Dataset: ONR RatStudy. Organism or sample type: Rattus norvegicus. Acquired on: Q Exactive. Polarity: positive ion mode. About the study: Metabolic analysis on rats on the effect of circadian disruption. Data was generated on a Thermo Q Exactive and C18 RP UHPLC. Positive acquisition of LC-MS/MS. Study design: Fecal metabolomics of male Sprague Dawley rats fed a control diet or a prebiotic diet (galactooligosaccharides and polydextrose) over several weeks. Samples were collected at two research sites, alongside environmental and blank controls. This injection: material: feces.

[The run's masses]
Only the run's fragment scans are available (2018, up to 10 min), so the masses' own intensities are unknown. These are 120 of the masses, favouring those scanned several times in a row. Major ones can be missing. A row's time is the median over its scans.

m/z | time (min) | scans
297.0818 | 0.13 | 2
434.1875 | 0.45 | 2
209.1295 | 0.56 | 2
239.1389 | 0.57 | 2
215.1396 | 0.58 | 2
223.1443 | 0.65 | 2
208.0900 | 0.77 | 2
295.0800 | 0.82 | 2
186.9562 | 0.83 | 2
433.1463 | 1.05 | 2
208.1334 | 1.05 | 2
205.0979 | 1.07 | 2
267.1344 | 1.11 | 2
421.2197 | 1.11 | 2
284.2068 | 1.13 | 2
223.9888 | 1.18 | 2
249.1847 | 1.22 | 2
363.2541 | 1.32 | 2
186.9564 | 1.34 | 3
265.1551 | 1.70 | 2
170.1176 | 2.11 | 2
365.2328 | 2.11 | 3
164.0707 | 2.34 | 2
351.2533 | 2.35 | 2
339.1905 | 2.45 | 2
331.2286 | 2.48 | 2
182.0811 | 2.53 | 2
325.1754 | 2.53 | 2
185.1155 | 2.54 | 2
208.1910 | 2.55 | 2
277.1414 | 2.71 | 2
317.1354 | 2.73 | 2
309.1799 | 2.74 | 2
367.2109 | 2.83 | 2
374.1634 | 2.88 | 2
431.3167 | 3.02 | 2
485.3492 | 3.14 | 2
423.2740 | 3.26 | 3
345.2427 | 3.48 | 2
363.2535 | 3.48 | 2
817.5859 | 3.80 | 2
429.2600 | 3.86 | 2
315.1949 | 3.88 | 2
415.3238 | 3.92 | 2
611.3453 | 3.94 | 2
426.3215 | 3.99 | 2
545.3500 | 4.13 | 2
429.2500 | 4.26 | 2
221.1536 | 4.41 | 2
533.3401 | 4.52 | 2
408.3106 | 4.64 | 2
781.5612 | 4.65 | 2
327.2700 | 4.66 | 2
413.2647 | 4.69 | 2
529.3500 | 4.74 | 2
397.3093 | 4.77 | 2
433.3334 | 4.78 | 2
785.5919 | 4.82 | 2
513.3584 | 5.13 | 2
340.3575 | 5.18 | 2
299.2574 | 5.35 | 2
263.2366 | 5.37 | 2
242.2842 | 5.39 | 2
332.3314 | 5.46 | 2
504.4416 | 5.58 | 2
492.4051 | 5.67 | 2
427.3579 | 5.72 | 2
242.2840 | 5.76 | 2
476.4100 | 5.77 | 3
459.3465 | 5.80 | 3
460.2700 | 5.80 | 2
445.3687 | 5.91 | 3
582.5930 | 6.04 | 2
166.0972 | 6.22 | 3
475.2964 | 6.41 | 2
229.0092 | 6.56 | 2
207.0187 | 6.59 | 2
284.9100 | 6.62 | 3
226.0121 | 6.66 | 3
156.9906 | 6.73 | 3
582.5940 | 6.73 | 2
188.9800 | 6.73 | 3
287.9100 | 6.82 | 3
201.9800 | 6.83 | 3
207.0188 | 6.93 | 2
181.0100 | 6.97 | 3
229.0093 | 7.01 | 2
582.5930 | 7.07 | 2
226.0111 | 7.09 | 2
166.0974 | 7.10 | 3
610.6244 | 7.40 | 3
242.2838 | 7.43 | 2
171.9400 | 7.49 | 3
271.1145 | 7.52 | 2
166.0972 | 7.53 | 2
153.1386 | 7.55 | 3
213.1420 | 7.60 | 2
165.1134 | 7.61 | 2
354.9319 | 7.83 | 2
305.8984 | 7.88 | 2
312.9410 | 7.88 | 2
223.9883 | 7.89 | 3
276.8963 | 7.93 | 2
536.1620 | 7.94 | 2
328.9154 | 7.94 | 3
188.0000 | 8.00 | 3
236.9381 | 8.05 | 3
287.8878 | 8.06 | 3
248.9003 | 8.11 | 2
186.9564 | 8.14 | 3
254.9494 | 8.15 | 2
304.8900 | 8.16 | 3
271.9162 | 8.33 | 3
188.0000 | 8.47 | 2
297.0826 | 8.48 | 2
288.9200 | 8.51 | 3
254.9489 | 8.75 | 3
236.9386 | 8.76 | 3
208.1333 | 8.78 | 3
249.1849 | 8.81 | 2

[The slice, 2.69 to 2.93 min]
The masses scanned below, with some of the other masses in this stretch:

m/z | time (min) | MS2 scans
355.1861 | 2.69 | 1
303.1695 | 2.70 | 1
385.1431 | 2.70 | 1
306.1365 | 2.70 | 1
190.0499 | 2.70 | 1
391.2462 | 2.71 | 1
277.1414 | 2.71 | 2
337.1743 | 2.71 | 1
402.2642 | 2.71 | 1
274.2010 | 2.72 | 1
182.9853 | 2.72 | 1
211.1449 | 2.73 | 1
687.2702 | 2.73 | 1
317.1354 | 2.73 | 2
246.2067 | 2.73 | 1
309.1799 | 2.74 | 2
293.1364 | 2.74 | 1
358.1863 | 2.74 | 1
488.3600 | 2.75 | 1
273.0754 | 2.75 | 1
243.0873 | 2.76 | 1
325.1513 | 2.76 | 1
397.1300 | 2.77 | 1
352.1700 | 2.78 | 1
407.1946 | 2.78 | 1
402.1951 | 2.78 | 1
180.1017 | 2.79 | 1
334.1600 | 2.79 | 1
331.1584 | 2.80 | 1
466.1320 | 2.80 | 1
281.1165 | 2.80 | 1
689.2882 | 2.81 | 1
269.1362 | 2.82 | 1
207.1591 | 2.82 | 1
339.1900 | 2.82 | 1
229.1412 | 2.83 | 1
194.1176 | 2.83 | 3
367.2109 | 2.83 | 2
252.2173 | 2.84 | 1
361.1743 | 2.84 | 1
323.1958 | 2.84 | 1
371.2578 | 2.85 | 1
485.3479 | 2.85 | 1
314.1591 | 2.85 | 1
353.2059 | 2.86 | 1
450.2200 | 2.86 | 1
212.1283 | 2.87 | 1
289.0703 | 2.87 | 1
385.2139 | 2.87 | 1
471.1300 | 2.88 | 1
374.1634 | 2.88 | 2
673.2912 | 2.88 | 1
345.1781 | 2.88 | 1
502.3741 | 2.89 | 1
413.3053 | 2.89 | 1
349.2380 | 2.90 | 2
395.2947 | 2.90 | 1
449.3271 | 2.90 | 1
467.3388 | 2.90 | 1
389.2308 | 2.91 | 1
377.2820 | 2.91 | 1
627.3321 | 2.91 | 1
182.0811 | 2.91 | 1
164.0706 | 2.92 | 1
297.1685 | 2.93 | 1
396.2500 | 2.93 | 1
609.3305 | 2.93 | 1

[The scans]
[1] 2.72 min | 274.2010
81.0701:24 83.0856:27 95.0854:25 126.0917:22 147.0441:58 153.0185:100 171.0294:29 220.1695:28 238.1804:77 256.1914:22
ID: Tentative composition C14H28NO4+.
Peak assignments: 81.0701 = C6H9+; 83.0856 = C6H11+; 95.0854 = C7H11+; 126.0917 = C7H12NO+; 220.1695 = C14H22NO+; 238.1804 = C14H24NO2+; 256.1914 = C14H26NO3+

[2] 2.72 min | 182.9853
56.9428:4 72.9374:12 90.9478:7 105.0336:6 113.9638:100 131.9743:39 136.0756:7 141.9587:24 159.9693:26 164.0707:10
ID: Reads as inorganic or metal-containing ion.

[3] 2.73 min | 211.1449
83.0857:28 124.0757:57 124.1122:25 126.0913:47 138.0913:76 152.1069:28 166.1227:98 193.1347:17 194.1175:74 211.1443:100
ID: Composition C11H19N2O2+; not identified further.
Peak assignments: 83.0857 = C6H11+; 124.0757 = C7H10NO+; 124.1122 = C8H14N+; 126.0913 = C7H12NO+; 138.0913 = C8H12NO+; 152.1069 = C9H14NO+; 166.1227 = C10H16NO+; 193.1347 = C11H17N2O+; 194.1175 = C11H16NO2+; 211.1443 = C11H19N2O2+ (precursor)

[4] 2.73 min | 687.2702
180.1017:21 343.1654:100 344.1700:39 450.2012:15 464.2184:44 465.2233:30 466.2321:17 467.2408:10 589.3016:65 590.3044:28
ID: Not annotated.

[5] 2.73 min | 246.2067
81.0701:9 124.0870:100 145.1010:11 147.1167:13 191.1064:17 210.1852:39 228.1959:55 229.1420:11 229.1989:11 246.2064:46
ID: C13H28NO3+; most likely C13H27NO3 as [M+H]+. No structure assigned.

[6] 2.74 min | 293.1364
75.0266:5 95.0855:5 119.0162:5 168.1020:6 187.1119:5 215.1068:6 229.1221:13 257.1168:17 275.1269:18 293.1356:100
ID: Mass differences fit H2O to 275.1269, 2 H2O to 257.1168. Candidate ion formulas, none certain: C16H21O5+ 0.65. If right, neutral C16H20O5, [M+H]+. Assuming C16H21O5+: assigned ions: 275.1269 C16H19O4+, 257.1168 C16H17O3+, 229.1221 C15H17O2+, 215.1068 C14H15O2+, 187.1119 C13H15O+, 95.0855 C7H11+. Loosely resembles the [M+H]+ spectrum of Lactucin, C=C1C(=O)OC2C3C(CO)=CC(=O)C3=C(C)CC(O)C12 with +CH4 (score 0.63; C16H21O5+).

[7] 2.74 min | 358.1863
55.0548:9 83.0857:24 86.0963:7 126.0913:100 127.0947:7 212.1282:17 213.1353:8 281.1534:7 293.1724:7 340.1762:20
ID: Mass differences fit H2O to 340.1762, C6H10O4 to 212.1282. Low-mass fragments fit 86.0963 C5H12N+, 83.0857 C6H11+, 55.0548 C4H7+.

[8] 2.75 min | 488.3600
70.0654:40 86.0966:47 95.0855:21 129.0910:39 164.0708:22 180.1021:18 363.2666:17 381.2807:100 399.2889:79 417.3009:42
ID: Tentative composition C26H50NO7+.
Peak assignments: 95.0855 = C7H11+; 129.0910 = C7H13O2+; 164.0708 = C9H10NO2+; 180.1021 = C10H14NO2+; 399.2889 = C26H39O3+; 417.3009 = C26H41O4+

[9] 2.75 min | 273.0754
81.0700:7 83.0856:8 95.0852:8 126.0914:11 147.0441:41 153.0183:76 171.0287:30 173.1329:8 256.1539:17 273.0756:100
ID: Composition C15H13O5+; not identified further.
Ranked candidates for C15H12O5 [M+H]+: Naringenin chalcone, O=C(C=Cc1ccc(O)cc1)c1c(O)cc(O)cc1O, p=0.23; naringenin, O=C1CC(c2ccc(O)cc2)Oc2cc(O)cc(O)c21, p=0.06; none of these, p=0.71
Peak assignments: 147.0441 = C9H7O2+; 153.0183 = C7H5O4+; 171.0287 = C7H7O5+; 273.0756 = C15H13O5+ (precursor)

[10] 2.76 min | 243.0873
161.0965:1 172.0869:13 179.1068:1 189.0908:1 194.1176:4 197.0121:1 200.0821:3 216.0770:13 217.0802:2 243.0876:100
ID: Likely lumichrome, Cc1cc2nc3[nH]c(=O)[nH]c(=O)c3nc2cc1C (C12H10N4O2, [M+H]+). Likely class: Pteridines and derivatives.
Ranked candidates for C12H10N4O2 [M+H]+: lumichrome, Cc1cc2nc3[nH]c(=O)[nH]c(=O)c3nc2cc1C, p=0.77; 8,9-dimethyl-1H-pyrimido[5,4-c]cinnoline-2,4-dione, Cc1cc2nnc3c(=O)[nH]c(=O)[nH]c3c2cc1C, p=0.05; none of these, p=0.18
Peak assignments: 172.0869 = C10H10N3+; 189.0908 = C10H11N3O+•; 200.0821 = C11H10N3O+; 216.0770 = C11H10N3O2+; 243.0876 = C12H11N4O2+ (precursor)

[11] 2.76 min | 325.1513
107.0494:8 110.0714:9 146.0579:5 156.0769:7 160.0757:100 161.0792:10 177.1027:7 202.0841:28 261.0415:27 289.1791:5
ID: Candidate ion formulas, none certain: C14H21N4O5+ 0.19.

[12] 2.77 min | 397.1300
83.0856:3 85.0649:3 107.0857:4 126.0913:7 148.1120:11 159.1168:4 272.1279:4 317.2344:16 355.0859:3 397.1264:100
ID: Low-mass fragments fit 159.1168 C12H15+, 148.1120 C10H14N+, 107.0857 C8H11+, 83.0856 C6H11+.

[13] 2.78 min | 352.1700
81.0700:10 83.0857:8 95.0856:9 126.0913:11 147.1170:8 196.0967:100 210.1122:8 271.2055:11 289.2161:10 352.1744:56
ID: Tentative composition C16H27NNaO6+. Another ion of the same compound would help confirm this.
Peak assignments: 81.0700 = C6H9+; 83.0857 = C6H11+; 95.0856 = C7H11+; 126.0913 = C7H12NO+; 147.1170 = C11H15+; 196.0967 = C10H14NO3+; 210.1122 = C11H16NO3+; 352.1744 = C16H27NNaO6+ (precursor)

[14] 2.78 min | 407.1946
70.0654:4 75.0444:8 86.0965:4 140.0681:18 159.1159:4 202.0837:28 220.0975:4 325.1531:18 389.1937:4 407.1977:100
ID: Low-mass fragments fit 86.0965 C5H12N+, 75.0444 C3H7O2+, 70.0654 C4H8N+.

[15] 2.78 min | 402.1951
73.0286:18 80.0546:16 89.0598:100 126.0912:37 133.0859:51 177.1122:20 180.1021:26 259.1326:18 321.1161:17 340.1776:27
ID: Low-mass fragments fit 89.0598 C4H9O2+, 73.0286 C3H5O2+. Commonly read as 89.0598 (polyethylene glycol unit), though other structures fit. Candidate ion formulas, none certain: C19H32NO6S+ 0.39.

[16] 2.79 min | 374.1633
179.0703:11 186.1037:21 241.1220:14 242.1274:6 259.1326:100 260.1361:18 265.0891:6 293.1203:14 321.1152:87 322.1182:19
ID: C17H28NO6S+; most likely C17H24O6S as [M+NH4]+. No structure assigned.
Peak assignments: 179.0703 = C10H11O3+; 186.1037 = C13H14O+•; 241.1220 = C16H17O2+; 259.1326 = C16H19O3+; 265.0891 = C14H17O3S+; 293.1203 = C16H21O3S+; 321.1152 = C17H21O4S+

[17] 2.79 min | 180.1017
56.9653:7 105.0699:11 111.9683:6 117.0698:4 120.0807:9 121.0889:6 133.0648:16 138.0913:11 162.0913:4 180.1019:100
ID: Composition C10H14NO2+; not identified further.
Peak assignments: 105.0699 = C8H9+; 117.0698 = C9H9+; 120.0807 = C8H10N+; 121.0889 = C8H11N+•; 133.0648 = C9H9O+; 138.0913 = C8H12NO+; 162.0913 = C10H12NO+; 180.1019 = C10H14NO2+ (precursor)

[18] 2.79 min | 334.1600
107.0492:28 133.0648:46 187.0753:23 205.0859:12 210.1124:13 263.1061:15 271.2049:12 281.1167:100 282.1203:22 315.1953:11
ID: Reads as metal adduct ion.

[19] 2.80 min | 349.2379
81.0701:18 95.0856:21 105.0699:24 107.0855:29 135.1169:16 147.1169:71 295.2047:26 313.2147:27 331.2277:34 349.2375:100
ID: [M+H]+ of C21H32O4; a weak lead is Alfadolone, CC12CC(=O)C3C(CCC4CC(O)CCC43C)C1CCC2C(=O)CO or something close to it.
Ranked candidates for C21H32O4 [M+H]+: Alfadolone, CC12CC(=O)C3C(CCC4CC(O)CCC43C)C1CCC2C(=O)CO, p=0.46; CC(=O)C1(O)CCC2C3CCC4CC(O)CCC4(C)C3C(=O)CC21C, p=0.20; CC(=O)C1CCC2C3CCC4CC(O)C(O)CC4(C)C3C(=O)CC12C, p=0.07; none of these, p=0.27
Peak assignments: 81.0701 = C6H9+; 95.0856 = C7H11+; 105.0699 = C8H9+; 107.0855 = C8H11+; 135.1169 = C10H15+; 147.1169 = C11H15+; 295.2047 = C21H27O+; 313.2147 = C21H29O2+; 331.2277 = C21H31O3+; 349.2375 = C21H33O4+ (precursor)

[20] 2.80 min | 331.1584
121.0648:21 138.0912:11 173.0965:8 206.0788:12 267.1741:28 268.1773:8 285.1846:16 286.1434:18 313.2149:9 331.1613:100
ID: No confident match or formula.

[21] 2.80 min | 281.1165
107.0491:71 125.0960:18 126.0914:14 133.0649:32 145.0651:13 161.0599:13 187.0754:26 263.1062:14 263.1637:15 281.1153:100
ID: C18H17O3+; most likely C18H16O3 as [M+H]+. No structure assigned. This scan alone may not settle the call.
Ranked candidates: CC1c2cc(C=CC=O)ccc2OC1c1ccc(O)cc1 as [M+H]+, p=0.06; Enterolactone, O=C1OCC(Cc2cccc(O)c2)C1Cc1cccc(O)c1 as [M+H-H2O]+, p=0.04; none of these, p=0.90
Peak assignments: 107.0491 = C7H7O+; 133.0649 = C9H9O+; 145.0651 = C10H9O+; 161.0599 = C10H9O2+; 187.0754 = C12H11O2+; 263.1062 = C18H15O2+; 281.1153 = C18H17O3+ (precursor)

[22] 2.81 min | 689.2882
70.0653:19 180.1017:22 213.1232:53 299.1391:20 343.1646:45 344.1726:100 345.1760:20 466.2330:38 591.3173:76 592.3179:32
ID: Low-mass fragments fit 70.0653 C4H8N+. Commonly read as 70.0653 (proline immonium), though other structures fit.

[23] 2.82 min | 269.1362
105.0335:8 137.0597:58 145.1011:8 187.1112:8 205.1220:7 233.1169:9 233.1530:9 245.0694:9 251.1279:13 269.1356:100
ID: Tentative composition C12H22NaO5+.
Peak assignments: 105.0335 = C7H5O+; 137.0597 = C8H9O2+; 145.1011 = C11H13+; 269.1356 = C12H22NaO5+ (precursor)

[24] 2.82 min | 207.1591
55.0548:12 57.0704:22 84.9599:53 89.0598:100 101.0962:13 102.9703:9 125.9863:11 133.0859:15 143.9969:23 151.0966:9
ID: Likely Triethylene glycol monobutyl ether, CCCCOCCOCCOCCO (C10H22O4, [M+H]+). Likely class: Organooxygen compounds.
Ranked candidates for C10H22O4 [M+H]+: Triethylene glycol monobutyl ether, CCCCOCCOCCOCCO, p=0.86; none of these, p=0.14
Peak assignments: 55.0548 = C4H7+; 57.0704 = C4H9+ (piece *CCCC); 89.0598 = C4H9O2+ (piece *CCOCCO); 101.0962 = C6H13O+ (piece *CCOCCCC); 133.0859 = C6H13O3+ (piece *CCOCCOCCO); 151.0966 = C6H15O4+ (piece *OCCOCCOCCO)

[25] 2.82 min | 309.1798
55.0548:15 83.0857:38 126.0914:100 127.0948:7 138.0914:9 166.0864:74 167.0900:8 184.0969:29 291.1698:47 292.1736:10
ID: Tentative composition C16H25N2O4+. The call may need more than this one scan.
Peak assignments: 55.0548 = C4H7+; 83.0857 = C6H11+; 126.0914 = C7H12NO+; 138.0914 = C8H12NO+; 166.0864 = C9H12NO2+; 184.0969 = C9H14NO3+; 291.1698 = C16H23N2O3+

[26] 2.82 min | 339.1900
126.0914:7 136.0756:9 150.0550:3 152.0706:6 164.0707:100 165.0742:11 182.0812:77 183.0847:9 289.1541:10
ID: Candidate ion formulas, none certain: C17H27N2O5+ 0.16.

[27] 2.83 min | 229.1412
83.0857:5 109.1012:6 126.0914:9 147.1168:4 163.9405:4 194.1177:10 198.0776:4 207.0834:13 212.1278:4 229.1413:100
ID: Comes out with scan 24, and together they fit one molecule, C10H22O4, as [M+H]+ there and [M+Na]+ here. Going by this scan only: Unassigned.

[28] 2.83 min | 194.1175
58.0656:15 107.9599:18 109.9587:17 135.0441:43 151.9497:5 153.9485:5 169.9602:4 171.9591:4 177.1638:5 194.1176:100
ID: C11H16NO2+; most likely C11H15NO2 as [M+H]+. No structure assigned.
Peak assignments: 58.0656 = C3H8N+; 135.0441 = C8H7O2+; 194.1176 = C11H16NO2+ (precursor)

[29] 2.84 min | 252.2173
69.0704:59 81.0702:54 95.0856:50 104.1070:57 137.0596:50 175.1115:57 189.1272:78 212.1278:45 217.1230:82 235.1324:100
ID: Tentative composition C12H30NO4+. The call may need more than this one scan. Much of the strong signal is not assigned to this ion.

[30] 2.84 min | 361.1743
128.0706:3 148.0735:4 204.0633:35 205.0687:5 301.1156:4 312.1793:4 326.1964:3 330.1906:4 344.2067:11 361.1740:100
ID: Tentative composition C14H25N4O7+. The call may need more than this one scan.
Ranked candidates for C14H24N4O7 [M+H]+: Asn-Glu-Val, CC(C)C(NC(=O)C(CCC(=O)O)NC(=O)C(N)CC(N)=O)C(=O)O, p=0.13; Glu-Asn-Val, CC(C)C(NC(=O)C(CC(N)=O)NC(=O)C(N)CCC(=O)O)C(=O)O, p=0.03; none of these, p=0.84
Peak assignments: 128.0706 = C6H10NO2+; 361.1740 = C14H25N4O7+ (precursor)

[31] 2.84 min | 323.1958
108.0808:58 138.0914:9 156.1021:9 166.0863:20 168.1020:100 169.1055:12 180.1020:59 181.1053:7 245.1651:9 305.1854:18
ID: Tentative composition C17H27N2O4+.
Peak assignments: 108.0808 = C7H10N+; 138.0914 = C8H12NO+; 156.1021 = C8H14NO2+; 166.0863 = C9H12NO2+; 168.1020 = C9H14NO2+; 180.1020 = C10H14NO2+; 245.1651 = C15H21N2O+; 305.1854 = C17H25N2O3+

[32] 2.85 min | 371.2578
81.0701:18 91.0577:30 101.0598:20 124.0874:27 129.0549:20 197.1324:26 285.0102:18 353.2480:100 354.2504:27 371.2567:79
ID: Composition C24H35O3+; not identified further. Likely class: Steroids and steroid derivatives.
Peak assignments: 81.0701 = C6H9+; 101.0598 = C5H9O2+; 129.0549 = C6H9O3+; 197.1324 = C15H17+; 353.2480 = C24H33O2+; 371.2567 = C24H35O3+ (precursor)

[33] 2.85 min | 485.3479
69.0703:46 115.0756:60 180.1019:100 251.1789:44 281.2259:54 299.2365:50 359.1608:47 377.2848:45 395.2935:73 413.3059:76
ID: Low-mass fragments fit 69.0703 C5H9+.

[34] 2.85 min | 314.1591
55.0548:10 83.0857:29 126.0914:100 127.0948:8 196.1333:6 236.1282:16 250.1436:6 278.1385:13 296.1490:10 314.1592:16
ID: Composition C15H24NO6+; not identified further. Likely class: Carboxylic acids and derivatives.
Peak assignments: 55.0548 = C4H7+; 83.0857 = C6H11+; 126.0914 = C7H12NO+; 196.1333 = C11H18NO2+; 236.1282 = C13H18NO3+; 250.1436 = C14H20NO3+; 278.1385 = C15H20NO4+; 296.1490 = C15H22NO5+; 314.1592 = C15H24NO6+ (precursor)

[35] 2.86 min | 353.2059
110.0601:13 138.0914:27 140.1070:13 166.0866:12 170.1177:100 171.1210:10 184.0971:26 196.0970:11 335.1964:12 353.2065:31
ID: Mass differences fit H2O to 335.1964. Candidate ion formulas, none certain: C18H29N2O5+ 0.73. If right, neutral C18H28N2O5, [M+H]+. Assuming C18H29N2O5+: assigned product ions: 335.1964 C18H27N2O4+, 196.0970 C10H14NO3+, 184.0971 C9H14NO3+, 170.1177 C9H16NO2+, 166.0866 C9H12NO2+, 140.1070 C8H14NO+, 138.0914 C8H12NO+, 110.0601 C6H8NO+.

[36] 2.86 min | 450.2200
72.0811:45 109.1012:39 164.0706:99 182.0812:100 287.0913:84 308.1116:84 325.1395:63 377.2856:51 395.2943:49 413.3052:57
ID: Low-mass fragments fit 109.1012 C8H13+, 72.0811 C4H10N+.

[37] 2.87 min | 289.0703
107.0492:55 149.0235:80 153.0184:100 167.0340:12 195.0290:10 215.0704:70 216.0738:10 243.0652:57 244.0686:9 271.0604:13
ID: [M+H]+, C15H12O6, O=C1c2c(O)cc(O)cc2OC(c2ccc(O)cc2)C1O, Dihydrokaempferol [level 2].
Peak assignments: 107.0492 = C7H7O+; 149.0235 = C8H5O3+; 153.0184 = C7H5O4+; 167.0340 = C8H7O4+; 195.0290 = C9H7O5+ (piece *C1Oc2cc(O)cc(O)c2C(=O)C1O); 215.0704 = C13H11O3+; 243.0652 = C14H11O4+; 271.0604 = C15H11O5+

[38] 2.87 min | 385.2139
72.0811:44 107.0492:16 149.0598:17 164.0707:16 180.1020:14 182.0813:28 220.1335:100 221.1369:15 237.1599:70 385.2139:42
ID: Tentative composition C22H29N2O4+.
Peak assignments: 72.0811 = C4H10N+; 107.0492 = C7H7O+; 149.0598 = C9H9O2+; 164.0707 = C9H10NO2+; 180.1020 = C10H14NO2+; 182.0813 = C9H12NO3+; 220.1335 = C13H18NO2+; 237.1599 = C13H21N2O2+; 385.2139 = C22H29N2O4+ (precursor)

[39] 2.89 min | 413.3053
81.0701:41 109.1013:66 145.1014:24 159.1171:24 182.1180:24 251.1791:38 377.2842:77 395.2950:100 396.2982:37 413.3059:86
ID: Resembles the [M+H-2H2O]+ spectrum of 5beta-Bufol (CC(CCCC(C)(O)CO)C1CCC2C3C(O)CC4CC(O)CCC4(C)C3CC(O)C12C, m/z 417.3363); the precursor differs by -H4. (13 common, 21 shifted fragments) That gives C27H41O3+. The scaffold is a hypothesis.
Peak assignments: 109.1013 = C8H13+; 145.1014 = C11H13+; 159.1171 = C12H15+; 251.1791 = C19H23+; 377.2842 = C27H37O+; 395.2950 = C27H39O2+; 413.3059 = C27H41O3+ (precursor)

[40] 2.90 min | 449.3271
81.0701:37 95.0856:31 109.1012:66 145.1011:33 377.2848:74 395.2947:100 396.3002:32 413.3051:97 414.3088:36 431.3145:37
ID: Composition C27H45O5+; not identified further. Likely class: Steroids and steroid derivatives.
Peak assignments: 81.0701 = C6H9+; 95.0856 = C7H11+; 109.1012 = C8H13+; 145.1011 = C11H13+; 377.2848 = C27H37O+; 395.2947 = C27H39O2+; 413.3051 = C27H41O3+; 431.3145 = C27H43O4+

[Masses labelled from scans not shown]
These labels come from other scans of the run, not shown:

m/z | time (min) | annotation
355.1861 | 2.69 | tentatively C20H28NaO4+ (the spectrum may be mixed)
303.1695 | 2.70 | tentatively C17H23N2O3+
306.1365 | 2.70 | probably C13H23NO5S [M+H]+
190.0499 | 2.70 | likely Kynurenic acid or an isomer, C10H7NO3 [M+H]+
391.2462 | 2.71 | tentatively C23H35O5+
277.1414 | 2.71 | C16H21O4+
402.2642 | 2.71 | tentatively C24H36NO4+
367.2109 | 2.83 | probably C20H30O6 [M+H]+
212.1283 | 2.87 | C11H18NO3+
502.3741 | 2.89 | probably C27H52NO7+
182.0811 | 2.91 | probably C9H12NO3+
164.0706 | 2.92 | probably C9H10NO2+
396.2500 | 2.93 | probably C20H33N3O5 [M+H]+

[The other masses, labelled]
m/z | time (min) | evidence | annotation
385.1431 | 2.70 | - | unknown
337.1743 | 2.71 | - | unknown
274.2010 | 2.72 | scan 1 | tentatively C14H28NO4+
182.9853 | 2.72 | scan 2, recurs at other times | probably an inorganic or metal-containing ion (perhaps background, or a peak's tail)
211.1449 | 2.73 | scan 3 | C11H19N2O2+
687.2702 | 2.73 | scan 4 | unknown
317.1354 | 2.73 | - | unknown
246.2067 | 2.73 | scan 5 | probably C13H27NO3 [M+H]+
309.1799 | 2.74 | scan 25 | tentatively C16H25N2O4+
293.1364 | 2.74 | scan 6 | unknown
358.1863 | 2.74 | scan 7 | unknown
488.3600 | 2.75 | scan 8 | tentatively C26H50NO7+
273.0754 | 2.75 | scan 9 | C15H13O5+
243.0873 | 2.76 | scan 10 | likely lumichrome, C12H10N4O2 [M+H]+
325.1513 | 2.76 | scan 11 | unknown
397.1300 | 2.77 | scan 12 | unknown
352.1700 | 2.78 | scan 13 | tentatively C16H27NNaO6+
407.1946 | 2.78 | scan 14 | unknown
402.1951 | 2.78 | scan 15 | unknown
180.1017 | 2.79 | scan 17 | C10H14NO2+
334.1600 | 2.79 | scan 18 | probably a metal adduct ion
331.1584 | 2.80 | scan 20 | unknown
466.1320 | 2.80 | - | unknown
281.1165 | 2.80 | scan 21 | probably C18H16O3 [M+H]+
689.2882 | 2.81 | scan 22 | unknown
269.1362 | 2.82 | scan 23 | tentatively C12H22NaO5+
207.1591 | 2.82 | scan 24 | likely Triethylene glycol monobutyl ether, C10H22O4 [M+H]+, usually a lab contaminant
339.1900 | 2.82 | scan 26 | unknown
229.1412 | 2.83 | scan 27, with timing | probably [M+Na]+ of the molecule that gives 207.1591 (likely Triethylene glycol monobutyl ether), usually a lab contaminant
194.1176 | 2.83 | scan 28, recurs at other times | probably C11H15NO2 [M+H]+ (perhaps background, or a peak's tail)
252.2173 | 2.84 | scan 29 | tentatively C12H30NO4+ (the spectrum may be mixed)
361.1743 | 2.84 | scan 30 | tentatively C14H25N4O7+
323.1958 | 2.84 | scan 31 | tentatively C17H27N2O4+
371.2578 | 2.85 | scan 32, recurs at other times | C24H35O3+ (perhaps background, or a peak's tail)
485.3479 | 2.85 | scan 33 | unknown
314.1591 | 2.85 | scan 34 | C15H24NO6+
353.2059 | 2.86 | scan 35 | unknown
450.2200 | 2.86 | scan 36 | unknown
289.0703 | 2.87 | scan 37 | putatively Dihydrokaempferol, C15H12O6 [M+H]+
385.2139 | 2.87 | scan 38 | tentatively C22H29N2O4+
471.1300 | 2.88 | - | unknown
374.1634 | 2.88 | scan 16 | probably C17H24O6S [M+NH4]+
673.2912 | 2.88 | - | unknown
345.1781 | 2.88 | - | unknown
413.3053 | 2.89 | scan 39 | C27H41O3+
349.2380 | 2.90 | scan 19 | tentatively Alfadolone or an isomer, C21H32O4 [M+H]+
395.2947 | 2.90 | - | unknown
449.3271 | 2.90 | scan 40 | C27H45O5+
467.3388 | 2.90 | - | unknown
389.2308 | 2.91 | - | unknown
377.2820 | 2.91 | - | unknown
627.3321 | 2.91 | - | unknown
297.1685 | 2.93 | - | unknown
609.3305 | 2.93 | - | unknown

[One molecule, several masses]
- At 2.82 min, 2 masses probably come from one molecule, likely Triethylene glycol monobutyl ether (C10H22O4), usually a lab contaminant: 207.1591 [M+H]+ and 229.1412 [M+Na]+.